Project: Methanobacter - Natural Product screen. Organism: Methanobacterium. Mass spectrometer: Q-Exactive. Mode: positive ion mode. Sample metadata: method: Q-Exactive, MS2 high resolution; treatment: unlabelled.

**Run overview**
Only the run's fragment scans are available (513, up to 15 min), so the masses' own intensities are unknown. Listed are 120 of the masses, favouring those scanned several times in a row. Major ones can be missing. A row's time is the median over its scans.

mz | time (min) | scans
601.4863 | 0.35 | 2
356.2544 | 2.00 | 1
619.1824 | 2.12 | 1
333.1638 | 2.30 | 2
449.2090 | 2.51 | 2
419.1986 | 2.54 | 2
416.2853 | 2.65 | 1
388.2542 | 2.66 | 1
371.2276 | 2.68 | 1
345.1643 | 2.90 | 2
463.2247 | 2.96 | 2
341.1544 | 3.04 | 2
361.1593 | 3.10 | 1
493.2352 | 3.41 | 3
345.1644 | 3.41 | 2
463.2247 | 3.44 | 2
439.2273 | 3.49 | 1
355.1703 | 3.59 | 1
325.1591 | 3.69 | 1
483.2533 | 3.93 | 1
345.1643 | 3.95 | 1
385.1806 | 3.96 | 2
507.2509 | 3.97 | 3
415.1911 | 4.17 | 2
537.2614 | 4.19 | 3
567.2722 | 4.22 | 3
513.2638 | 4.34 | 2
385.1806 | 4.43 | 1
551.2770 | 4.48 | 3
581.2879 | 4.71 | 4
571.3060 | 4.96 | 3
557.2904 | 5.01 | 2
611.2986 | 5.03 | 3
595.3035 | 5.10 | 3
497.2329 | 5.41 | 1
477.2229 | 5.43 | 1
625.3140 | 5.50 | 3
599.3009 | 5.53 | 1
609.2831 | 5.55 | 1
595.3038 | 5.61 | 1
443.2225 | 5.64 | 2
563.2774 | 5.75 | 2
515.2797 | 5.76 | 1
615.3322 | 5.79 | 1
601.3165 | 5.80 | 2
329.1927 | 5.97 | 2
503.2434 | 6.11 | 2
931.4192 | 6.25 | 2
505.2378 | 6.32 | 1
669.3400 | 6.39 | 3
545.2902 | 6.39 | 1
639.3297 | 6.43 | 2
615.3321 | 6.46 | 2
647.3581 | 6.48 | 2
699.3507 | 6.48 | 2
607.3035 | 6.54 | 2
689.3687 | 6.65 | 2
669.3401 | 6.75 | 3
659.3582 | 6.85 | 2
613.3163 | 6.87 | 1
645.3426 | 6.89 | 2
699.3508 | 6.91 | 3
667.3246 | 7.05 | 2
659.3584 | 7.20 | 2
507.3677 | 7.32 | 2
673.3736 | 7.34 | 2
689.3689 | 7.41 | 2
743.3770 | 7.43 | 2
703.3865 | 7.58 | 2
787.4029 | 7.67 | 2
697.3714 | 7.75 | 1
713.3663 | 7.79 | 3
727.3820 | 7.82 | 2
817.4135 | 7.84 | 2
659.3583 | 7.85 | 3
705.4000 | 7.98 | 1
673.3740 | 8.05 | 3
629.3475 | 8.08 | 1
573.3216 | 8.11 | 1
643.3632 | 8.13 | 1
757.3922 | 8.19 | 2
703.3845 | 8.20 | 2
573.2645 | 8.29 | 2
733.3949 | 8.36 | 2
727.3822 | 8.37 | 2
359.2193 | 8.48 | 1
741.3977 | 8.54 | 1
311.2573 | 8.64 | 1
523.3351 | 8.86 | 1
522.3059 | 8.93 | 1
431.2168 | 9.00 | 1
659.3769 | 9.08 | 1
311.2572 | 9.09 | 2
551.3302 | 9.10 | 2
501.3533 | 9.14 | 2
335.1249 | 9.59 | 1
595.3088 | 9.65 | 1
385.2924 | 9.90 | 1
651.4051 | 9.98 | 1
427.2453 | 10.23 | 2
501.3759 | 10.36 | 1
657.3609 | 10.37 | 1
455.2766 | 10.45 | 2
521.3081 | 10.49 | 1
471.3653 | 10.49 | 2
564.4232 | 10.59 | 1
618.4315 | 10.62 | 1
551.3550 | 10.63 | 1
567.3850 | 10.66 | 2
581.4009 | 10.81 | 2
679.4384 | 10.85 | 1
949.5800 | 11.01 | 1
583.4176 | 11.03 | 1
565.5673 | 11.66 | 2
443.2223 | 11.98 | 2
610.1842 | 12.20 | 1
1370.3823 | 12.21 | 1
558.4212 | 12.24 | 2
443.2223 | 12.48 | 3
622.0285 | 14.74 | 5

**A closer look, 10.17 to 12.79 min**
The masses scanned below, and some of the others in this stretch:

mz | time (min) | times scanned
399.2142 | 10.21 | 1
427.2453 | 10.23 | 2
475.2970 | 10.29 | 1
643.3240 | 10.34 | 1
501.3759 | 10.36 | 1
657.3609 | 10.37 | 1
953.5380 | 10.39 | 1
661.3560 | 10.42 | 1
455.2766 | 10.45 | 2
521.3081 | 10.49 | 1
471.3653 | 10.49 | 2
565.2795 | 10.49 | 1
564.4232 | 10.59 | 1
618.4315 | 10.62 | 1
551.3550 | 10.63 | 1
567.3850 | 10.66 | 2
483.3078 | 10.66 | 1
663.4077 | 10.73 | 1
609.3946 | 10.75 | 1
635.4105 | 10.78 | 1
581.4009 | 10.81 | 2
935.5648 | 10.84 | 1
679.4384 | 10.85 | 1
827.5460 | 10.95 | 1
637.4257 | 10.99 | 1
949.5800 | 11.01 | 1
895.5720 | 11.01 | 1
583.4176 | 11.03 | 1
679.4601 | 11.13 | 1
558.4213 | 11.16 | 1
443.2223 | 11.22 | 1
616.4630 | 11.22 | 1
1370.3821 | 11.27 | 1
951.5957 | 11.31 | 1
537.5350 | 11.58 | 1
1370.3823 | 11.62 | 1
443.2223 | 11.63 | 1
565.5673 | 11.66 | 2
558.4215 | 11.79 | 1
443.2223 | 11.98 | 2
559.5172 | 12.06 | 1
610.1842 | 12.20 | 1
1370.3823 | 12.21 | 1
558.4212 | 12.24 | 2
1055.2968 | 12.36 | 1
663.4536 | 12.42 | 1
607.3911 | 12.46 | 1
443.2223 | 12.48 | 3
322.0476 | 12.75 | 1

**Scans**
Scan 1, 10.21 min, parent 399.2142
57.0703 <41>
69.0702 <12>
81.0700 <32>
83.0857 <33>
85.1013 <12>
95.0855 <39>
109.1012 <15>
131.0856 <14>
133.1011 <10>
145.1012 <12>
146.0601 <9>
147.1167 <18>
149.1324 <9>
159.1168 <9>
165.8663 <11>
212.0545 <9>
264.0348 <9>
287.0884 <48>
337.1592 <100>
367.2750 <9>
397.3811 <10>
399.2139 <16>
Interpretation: Ion C22H32NaO5+, likely [M+Na]+ of C22H32O5; structure open. A better scan would help confirm this.
Assigned peaks: 57.0703 = C4H9+; 69.0702 = C5H9+; 81.0700 = C6H9+; 83.0857 = C6H11+; 85.1013 = C6H13+; 95.0855 = C7H11+; 109.1012 = C8H13+; 131.0856 = C10H11+; 133.1011 = C10H13+; 145.1012 = C11H13+; 147.1167 = C11H15+; 149.1324 = C11H17+; 159.1168 = C12H15+; 287.0884 = C14H16NaO5+ loss of C8H16; 399.2139 = C22H32NaO5+ precursor

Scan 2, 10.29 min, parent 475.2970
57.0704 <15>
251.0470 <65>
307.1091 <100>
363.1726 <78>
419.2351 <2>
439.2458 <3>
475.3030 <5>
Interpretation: Tentatively bis(2,4-ditert-butylphenyl) hydrogen phosphate, CC(C)(C)c1ccc(OP(=O)(O)Oc2ccc(C(C)(C)C)cc2C(C)(C)C)c(C(C)(C)C)c1 (C28H43O4P, [M+H]+).
Possible structures for C28H43O4P [M+H]+ (probability): bis(2,4-ditert-butylphenyl) hydrogen phosphate, CC(C)(C)c1ccc(OP(=O)(O)Oc2ccc(C(C)(C)C)cc2C(C)(C)C)c(C(C)(C)C)c1 (58%); other (42%)
Assigned peaks: 57.0704 = C4H9+; 251.0470 = C12H12O4P+; 307.1091 = C16H20O4P+ loss of C12H24; 363.1726 = C20H28O4P+ loss of C8H16

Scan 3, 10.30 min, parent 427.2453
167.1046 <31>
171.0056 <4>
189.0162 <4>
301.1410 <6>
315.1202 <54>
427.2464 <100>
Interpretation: Ion C24H36NaO5+, likely [M+Na]+ of C24H36O5; structure open. Likely class: Benzene and substituted derivatives.
Possible structures for C24H36O5 [M+Na]+ (probability): CCCCC(CC)COC(=O)c1ccccc1C(=O)OCC(CC)CCC(C)=O (in silico) (8%); 2-O-octanoyl 1-O-octyl benzene-1,2-dicarboxylate, CCCCCCCCOC(=O)c1ccccc1C(=O)OC(=O)CCCCCCC (5%); other (87%)
Assigned peaks: 167.1046 = C8H16NaO2+; 189.0162 = C8H6NaO4+; 301.1410 = C16H22NaO4+ loss of C8H14O; 315.1202 = C16H20NaO5+ loss of C8H16; 427.2464 = C24H36NaO5+ precursor

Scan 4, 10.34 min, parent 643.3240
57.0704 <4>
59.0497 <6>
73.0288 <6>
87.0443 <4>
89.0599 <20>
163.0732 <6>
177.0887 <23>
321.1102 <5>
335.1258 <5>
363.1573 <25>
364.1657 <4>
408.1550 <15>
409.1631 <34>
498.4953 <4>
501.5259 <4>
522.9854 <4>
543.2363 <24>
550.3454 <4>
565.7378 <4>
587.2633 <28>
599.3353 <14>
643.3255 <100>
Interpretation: Losses from the precursor: CO2 to 599.3353, C4H8 to 587.2633. Low-mass fragments fit 89.0599 C4H9O2+, 87.0443 C4H7O2+, 73.0288 C3H5O2+, 59.0497 C3H7O+, 57.0704 C4H9+.

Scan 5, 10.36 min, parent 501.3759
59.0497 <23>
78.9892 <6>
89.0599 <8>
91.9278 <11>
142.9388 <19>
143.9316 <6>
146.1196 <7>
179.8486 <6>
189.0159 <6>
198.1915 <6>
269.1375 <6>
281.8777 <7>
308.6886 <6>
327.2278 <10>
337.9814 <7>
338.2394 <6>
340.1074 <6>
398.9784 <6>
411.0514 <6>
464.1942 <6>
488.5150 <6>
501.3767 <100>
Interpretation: Low-mass fragments fit 89.0599 C4H9O2+, 59.0497 C3H7O+.

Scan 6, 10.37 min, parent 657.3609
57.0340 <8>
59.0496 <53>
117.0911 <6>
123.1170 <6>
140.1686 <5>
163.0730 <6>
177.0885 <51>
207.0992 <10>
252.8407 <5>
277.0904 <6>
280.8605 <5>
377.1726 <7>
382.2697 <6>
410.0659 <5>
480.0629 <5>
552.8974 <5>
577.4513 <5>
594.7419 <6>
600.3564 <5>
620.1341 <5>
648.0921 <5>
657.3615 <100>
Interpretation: Ion C35H54NaO10+, likely [M+Na]+ of C35H54O10; structure open. A better scan would help confirm this.
Assigned peaks: 57.0340 = C3H5O+; 59.0496 = C3H7O+; 117.0911 = C6H13O2+; 123.1170 = C9H15+; 163.0730 = C8H12NaO2+; 377.1726 = C22H26NaO4+; 657.3615 = C35H54NaO10+ precursor

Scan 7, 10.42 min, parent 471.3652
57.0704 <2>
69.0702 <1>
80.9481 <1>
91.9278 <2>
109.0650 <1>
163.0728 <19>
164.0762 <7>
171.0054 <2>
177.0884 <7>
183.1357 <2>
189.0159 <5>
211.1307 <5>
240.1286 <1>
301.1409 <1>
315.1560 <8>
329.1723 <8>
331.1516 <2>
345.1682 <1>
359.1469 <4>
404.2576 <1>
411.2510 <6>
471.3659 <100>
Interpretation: Low-mass fragments fit 69.0702 C5H9+, 57.0704 C4H9+.

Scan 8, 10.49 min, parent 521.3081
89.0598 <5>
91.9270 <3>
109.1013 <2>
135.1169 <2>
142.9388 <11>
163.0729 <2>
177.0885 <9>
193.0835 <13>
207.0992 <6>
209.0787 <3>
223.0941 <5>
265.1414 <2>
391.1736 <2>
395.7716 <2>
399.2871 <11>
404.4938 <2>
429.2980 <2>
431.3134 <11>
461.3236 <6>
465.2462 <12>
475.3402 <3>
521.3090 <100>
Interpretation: Losses from the precursor: C4H8 to 465.2462. Low-mass fragments fit 135.1169 C10H15+, 109.1013 C8H13+, 89.0598 C4H9O2+.

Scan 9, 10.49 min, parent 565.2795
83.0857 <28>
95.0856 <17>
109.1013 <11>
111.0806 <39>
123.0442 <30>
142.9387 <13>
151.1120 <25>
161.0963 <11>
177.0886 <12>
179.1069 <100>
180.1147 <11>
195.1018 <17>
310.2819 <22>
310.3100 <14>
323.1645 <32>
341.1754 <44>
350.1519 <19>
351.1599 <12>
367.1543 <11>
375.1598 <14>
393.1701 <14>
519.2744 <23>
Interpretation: Ion formula probably C33H41O8+.
Assigned peaks: 83.0857 = C6H11+; 95.0856 = C7H11+; 109.1013 = C8H13+; 111.0806 = C7H11O+; 123.0442 = C7H7O2+; 151.1120 = C10H15O+; 161.0963 = C11H13O+; 179.1069 = C11H15O2+; 180.1147 = C11H16O2+•; 195.1018 = C11H15O3+; 323.1645 = C21H23O3+; 341.1754 = C21H25O4+; 350.1519 = C22H22O4+•; 351.1599 = C22H23O4+; 367.1543 = C22H23O5+ loss of C11H18O3; 375.1598 = C24H23O4+ loss of C9H18O4; 393.1701 = C24H25O5+ loss of C9H16O3; 519.2744 = C32H39O6+ loss of CH2O2

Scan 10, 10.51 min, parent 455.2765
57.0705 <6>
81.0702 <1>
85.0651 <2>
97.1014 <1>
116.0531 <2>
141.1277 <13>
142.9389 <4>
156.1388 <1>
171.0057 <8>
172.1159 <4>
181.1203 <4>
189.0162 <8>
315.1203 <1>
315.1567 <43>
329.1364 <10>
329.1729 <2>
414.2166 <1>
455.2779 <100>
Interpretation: Ion C26H40NaO5+, likely [M+Na]+ of C26H40O5; structure open.
Assigned peaks: 57.0705 = C4H9+; 85.0651 = C5H9O+; 141.1277 = C9H17O+; 181.1203 = C9H18NaO2+; 189.0162 = C8H6NaO4+; 329.1364 = C17H22NaO5+ loss of C9H18; 455.2779 = C26H40NaO5+ precursor

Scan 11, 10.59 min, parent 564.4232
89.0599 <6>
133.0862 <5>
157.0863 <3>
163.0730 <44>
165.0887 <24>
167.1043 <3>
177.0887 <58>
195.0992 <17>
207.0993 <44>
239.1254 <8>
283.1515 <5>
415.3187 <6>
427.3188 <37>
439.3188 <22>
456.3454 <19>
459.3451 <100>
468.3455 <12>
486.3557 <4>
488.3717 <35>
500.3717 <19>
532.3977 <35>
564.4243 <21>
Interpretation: Losses from the precursor: CH4O to 532.3977. Low-mass fragments fit 89.0599 C4H9O2+.

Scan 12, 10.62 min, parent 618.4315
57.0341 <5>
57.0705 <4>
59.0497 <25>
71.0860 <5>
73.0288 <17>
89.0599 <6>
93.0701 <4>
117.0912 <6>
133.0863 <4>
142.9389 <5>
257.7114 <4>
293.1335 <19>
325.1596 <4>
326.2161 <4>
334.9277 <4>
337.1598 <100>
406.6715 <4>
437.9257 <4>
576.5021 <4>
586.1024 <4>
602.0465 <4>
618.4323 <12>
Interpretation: Low-mass fragments fit 89.0599 C4H9O2+, 73.0288 C3H5O2+, 71.0860 C5H11+, 59.0497 C3H7O+. Tentative formulas, best first: C36H60NO7+, score 0.14.

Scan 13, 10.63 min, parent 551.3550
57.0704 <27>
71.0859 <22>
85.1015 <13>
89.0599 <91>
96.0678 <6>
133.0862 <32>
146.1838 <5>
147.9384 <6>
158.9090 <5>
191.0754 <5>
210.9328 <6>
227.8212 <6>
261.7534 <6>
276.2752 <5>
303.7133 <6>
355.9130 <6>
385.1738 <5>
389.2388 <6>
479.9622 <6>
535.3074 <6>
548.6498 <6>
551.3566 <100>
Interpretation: Low-mass fragments fit 89.0599 C4H9O2+, 85.1015 C6H13+, 71.0859 C5H11+, 57.0704 C4H9+.

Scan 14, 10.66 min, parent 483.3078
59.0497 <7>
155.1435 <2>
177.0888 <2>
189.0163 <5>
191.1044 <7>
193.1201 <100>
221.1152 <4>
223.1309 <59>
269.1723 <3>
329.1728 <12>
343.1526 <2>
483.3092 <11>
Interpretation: Low-mass fragments fit 59.0497 C3H7O+. Tentative formulas, best first: C28H44NaO5+, score 0.11.

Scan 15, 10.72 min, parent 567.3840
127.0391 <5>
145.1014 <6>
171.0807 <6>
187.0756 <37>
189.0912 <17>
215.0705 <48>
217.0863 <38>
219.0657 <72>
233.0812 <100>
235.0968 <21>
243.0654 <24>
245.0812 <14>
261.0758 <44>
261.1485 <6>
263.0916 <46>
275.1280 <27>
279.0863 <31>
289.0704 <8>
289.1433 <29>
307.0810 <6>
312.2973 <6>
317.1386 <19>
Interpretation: Low-mass fragments fit 145.1014 C11H13+. Tentative formulas, best first: C30H56NaO8+, score 0.13.

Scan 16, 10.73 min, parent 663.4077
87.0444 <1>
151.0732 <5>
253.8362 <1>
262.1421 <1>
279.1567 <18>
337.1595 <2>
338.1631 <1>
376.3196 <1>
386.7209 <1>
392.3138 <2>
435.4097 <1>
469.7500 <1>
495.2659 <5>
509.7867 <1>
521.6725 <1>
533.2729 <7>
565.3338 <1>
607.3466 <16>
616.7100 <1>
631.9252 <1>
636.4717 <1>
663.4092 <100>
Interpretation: Losses from the precursor: C4H8 to 607.3466. Low-mass fragments fit 87.0444 C4H7O2+.

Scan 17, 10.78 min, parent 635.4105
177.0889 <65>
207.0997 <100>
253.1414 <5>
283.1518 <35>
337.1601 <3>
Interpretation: Tentative formulas, best first: C34H60NaO9+, score 0.17.

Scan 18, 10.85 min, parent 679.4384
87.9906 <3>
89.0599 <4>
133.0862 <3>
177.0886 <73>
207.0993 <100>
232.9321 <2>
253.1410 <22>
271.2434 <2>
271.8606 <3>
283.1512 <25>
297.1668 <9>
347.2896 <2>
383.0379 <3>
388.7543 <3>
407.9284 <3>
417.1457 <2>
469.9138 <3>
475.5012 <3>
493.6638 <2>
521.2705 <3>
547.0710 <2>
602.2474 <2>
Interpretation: Tentative formulas, best first: C36H64NaO10+, score 0.15.

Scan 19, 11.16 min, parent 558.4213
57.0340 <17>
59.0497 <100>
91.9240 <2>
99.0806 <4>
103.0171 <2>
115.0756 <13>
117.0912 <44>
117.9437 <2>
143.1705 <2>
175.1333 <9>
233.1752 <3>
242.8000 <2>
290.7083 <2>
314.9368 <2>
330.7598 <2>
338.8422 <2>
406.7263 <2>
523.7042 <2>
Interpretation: Best structure, with high confidence: PPG (9), CC(O)COC(C)COC(C)COC(C)COC(C)COC(C)COC(C)COC(C)COC(C)CO (C27H56O10, [M+NH4]+).
Possible structures for C27H56O10 [M+NH4]+ (probability): PPG (9), CC(O)COC(C)COC(C)COC(C)COC(C)COC(C)COC(C)COC(C)COC(C)CO (94%); other (6%)
Assigned peaks: 57.0340 = C3H5O+; 59.0497 = C3H7O+; 99.0806 = C6H11O+; 115.0756 = C6H11O2+; 117.0912 = C6H13O2+; 175.1333 = C9H19O3+

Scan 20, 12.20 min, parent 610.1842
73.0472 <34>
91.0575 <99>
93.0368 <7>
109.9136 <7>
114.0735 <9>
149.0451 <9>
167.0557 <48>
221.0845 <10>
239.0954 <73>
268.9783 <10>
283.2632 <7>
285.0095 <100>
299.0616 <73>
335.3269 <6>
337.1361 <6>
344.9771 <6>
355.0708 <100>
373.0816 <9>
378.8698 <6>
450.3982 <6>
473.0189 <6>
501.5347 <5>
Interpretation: Reads as siloxane background ion.

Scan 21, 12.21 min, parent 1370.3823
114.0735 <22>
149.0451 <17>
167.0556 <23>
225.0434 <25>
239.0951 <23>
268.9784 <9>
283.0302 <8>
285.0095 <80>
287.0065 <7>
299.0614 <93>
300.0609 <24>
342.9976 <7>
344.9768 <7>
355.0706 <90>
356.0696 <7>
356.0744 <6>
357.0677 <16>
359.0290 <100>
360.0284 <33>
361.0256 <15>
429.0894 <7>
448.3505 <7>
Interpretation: Reads as siloxane background ion.

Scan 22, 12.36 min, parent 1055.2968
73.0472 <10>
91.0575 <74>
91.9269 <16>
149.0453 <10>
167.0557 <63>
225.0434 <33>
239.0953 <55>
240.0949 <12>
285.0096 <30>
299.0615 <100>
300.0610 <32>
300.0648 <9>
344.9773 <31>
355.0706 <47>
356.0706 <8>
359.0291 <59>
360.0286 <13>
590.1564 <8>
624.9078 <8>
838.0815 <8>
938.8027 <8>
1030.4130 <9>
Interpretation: Reads as siloxane background ion.

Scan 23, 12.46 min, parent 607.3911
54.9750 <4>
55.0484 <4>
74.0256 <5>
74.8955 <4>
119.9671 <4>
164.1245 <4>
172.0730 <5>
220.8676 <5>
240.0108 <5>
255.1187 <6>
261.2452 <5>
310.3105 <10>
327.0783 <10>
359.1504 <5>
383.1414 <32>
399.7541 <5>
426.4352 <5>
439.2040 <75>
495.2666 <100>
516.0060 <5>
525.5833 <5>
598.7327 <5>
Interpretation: Ion C38H56O4P+, likely [M+H]+ of C38H55O4P; structure open.
Possible structures for C38H55O4P [M+H]+ (probability): CC(C)(C)c1ccc(OP(=O)(Oc2ccc(C(C)(C)C)cc2C(C)(C)C)Oc2ccc(C(C)(C)C)cc2C(C)(C)C)cc1 (in silico) (16%); (2-tert-butylphenyl) bis(2,4-ditert-butylphenyl) phosphate, CC(C)(C)c1ccc(OP(=O)(Oc2ccccc2C(C)(C)C)Oc2ccc(C(C)(C)C)cc2C(C)(C)C)c(C(C)(C)C)c1 (5%); other (79%)
Assigned peaks: 383.1414 = C22H24O4P+; 439.2040 = C26H32O4P+ loss of C12H24; 495.2666 = C30H40O4P+ loss of C8H16

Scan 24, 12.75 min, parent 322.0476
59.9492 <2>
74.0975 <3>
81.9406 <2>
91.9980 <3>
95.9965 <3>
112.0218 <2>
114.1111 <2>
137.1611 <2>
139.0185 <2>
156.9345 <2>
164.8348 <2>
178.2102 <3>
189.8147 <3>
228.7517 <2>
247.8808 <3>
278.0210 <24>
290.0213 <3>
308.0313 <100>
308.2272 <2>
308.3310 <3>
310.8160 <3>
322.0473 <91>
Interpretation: Tentative formulas, best first: C13H12N3O5S+, score 0.11.

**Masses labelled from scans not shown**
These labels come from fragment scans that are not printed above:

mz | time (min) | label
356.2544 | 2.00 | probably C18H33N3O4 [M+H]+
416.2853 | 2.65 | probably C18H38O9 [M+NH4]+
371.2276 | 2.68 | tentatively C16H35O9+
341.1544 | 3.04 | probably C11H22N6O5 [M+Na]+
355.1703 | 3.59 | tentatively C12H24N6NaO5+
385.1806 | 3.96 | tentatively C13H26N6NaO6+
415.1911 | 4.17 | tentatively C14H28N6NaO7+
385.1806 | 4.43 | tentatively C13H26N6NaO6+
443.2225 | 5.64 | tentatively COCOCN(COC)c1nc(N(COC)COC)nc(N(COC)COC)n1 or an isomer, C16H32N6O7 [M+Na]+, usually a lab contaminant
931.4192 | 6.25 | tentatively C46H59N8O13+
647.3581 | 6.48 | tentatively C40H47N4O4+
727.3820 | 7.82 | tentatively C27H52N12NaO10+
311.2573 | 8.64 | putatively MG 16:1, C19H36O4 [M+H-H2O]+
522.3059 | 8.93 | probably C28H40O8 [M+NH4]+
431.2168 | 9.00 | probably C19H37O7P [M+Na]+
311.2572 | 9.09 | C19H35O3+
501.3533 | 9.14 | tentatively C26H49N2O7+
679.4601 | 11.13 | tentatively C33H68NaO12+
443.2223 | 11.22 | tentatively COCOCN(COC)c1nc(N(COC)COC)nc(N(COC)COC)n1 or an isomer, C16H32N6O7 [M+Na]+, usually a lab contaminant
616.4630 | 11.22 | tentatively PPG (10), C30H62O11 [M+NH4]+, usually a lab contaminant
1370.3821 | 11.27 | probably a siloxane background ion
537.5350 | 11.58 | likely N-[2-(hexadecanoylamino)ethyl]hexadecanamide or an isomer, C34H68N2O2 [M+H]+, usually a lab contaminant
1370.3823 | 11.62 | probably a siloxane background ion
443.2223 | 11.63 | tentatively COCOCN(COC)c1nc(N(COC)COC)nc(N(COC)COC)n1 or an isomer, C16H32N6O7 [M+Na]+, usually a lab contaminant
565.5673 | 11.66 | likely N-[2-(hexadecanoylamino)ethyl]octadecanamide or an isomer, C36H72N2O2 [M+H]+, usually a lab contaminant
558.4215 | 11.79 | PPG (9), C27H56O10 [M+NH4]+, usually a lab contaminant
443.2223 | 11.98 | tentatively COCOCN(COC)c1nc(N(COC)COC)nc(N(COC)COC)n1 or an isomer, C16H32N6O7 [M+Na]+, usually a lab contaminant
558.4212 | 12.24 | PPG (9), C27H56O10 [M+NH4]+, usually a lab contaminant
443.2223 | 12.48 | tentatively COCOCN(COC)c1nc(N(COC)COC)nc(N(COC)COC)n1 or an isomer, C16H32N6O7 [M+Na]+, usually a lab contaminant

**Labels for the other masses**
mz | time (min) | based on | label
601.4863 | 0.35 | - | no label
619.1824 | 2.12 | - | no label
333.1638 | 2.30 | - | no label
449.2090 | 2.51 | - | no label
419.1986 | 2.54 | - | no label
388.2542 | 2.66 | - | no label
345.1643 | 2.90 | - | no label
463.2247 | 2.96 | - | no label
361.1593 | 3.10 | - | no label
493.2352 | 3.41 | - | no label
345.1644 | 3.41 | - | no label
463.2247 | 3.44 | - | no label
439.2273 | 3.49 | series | likely an ethoxylated polymer, in a series with steps of C2H4O
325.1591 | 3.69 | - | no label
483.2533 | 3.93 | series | likely an ethoxylated polymer, in a series with steps of C2H4O
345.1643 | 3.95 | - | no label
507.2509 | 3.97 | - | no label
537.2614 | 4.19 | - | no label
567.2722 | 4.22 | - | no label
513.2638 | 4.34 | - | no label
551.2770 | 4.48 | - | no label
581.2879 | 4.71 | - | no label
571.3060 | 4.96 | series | likely an ethoxylated polymer, in a series with steps of C2H4O
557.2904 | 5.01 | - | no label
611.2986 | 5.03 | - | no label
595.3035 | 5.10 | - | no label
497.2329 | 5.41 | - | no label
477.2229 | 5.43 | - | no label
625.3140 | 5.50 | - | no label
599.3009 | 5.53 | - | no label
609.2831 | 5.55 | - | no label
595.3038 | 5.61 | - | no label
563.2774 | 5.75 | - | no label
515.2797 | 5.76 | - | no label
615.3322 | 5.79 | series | likely an ethoxylated polymer, in a series with steps of C2H4O
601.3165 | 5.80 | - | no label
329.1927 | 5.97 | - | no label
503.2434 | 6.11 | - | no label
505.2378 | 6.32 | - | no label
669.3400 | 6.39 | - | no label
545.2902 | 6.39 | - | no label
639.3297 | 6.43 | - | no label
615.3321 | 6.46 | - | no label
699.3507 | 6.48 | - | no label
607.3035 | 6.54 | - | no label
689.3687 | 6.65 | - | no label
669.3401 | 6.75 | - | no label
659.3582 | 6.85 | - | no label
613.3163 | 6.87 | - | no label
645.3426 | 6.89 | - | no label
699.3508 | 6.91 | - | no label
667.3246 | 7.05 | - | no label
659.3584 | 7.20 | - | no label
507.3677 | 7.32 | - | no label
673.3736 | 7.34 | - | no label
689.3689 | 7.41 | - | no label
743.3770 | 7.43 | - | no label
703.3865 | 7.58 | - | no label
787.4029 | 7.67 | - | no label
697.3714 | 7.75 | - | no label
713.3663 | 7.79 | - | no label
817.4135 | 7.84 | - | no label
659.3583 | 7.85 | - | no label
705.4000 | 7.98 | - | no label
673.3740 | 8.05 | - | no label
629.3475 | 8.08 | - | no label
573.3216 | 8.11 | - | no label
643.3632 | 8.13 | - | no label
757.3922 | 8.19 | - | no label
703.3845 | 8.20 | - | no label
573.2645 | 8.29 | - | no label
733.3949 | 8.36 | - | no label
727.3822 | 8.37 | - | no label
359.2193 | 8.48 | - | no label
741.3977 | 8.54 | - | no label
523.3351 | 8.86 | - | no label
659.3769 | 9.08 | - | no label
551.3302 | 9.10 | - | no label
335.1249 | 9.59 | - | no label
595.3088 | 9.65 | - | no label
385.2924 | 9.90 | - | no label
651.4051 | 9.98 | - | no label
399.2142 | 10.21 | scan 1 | probably C22H32O5 [M+Na]+
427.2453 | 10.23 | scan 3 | probably C24H36O5 [M+Na]+
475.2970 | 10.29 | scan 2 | tentatively bis(2,4-ditert-butylphenyl) hydrogen phosphate, C28H43O4P [M+H]+, usually a lab contaminant
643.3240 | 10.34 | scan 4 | no label
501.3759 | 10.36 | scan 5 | no label
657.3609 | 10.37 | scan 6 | probably C35H54O10 [M+Na]+
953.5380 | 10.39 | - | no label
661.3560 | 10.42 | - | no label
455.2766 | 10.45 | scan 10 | probably C26H40O5 [M+Na]+
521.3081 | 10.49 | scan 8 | no label
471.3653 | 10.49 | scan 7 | no label
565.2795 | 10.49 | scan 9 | tentatively C33H41O8+
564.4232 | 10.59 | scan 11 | no label
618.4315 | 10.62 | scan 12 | no label
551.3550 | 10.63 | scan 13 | no label
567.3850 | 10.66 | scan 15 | no label
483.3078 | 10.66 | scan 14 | no label
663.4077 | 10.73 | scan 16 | no label
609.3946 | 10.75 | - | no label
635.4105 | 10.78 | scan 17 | no label
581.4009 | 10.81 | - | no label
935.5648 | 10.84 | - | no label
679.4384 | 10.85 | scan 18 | no label
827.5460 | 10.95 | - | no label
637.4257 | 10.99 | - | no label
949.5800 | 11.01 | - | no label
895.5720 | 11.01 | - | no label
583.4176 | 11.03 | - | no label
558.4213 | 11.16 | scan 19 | PPG (9), C27H56O10 [M+NH4]+, usually a lab contaminant
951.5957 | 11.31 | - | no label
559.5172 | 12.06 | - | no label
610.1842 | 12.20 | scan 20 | probably a siloxane background ion
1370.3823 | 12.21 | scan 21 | probably a siloxane background ion
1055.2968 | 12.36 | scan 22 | probably a siloxane background ion
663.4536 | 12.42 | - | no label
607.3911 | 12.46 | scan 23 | probably C38H55O4P [M+H]+
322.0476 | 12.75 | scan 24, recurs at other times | no label (perhaps background, or a peak's tail)
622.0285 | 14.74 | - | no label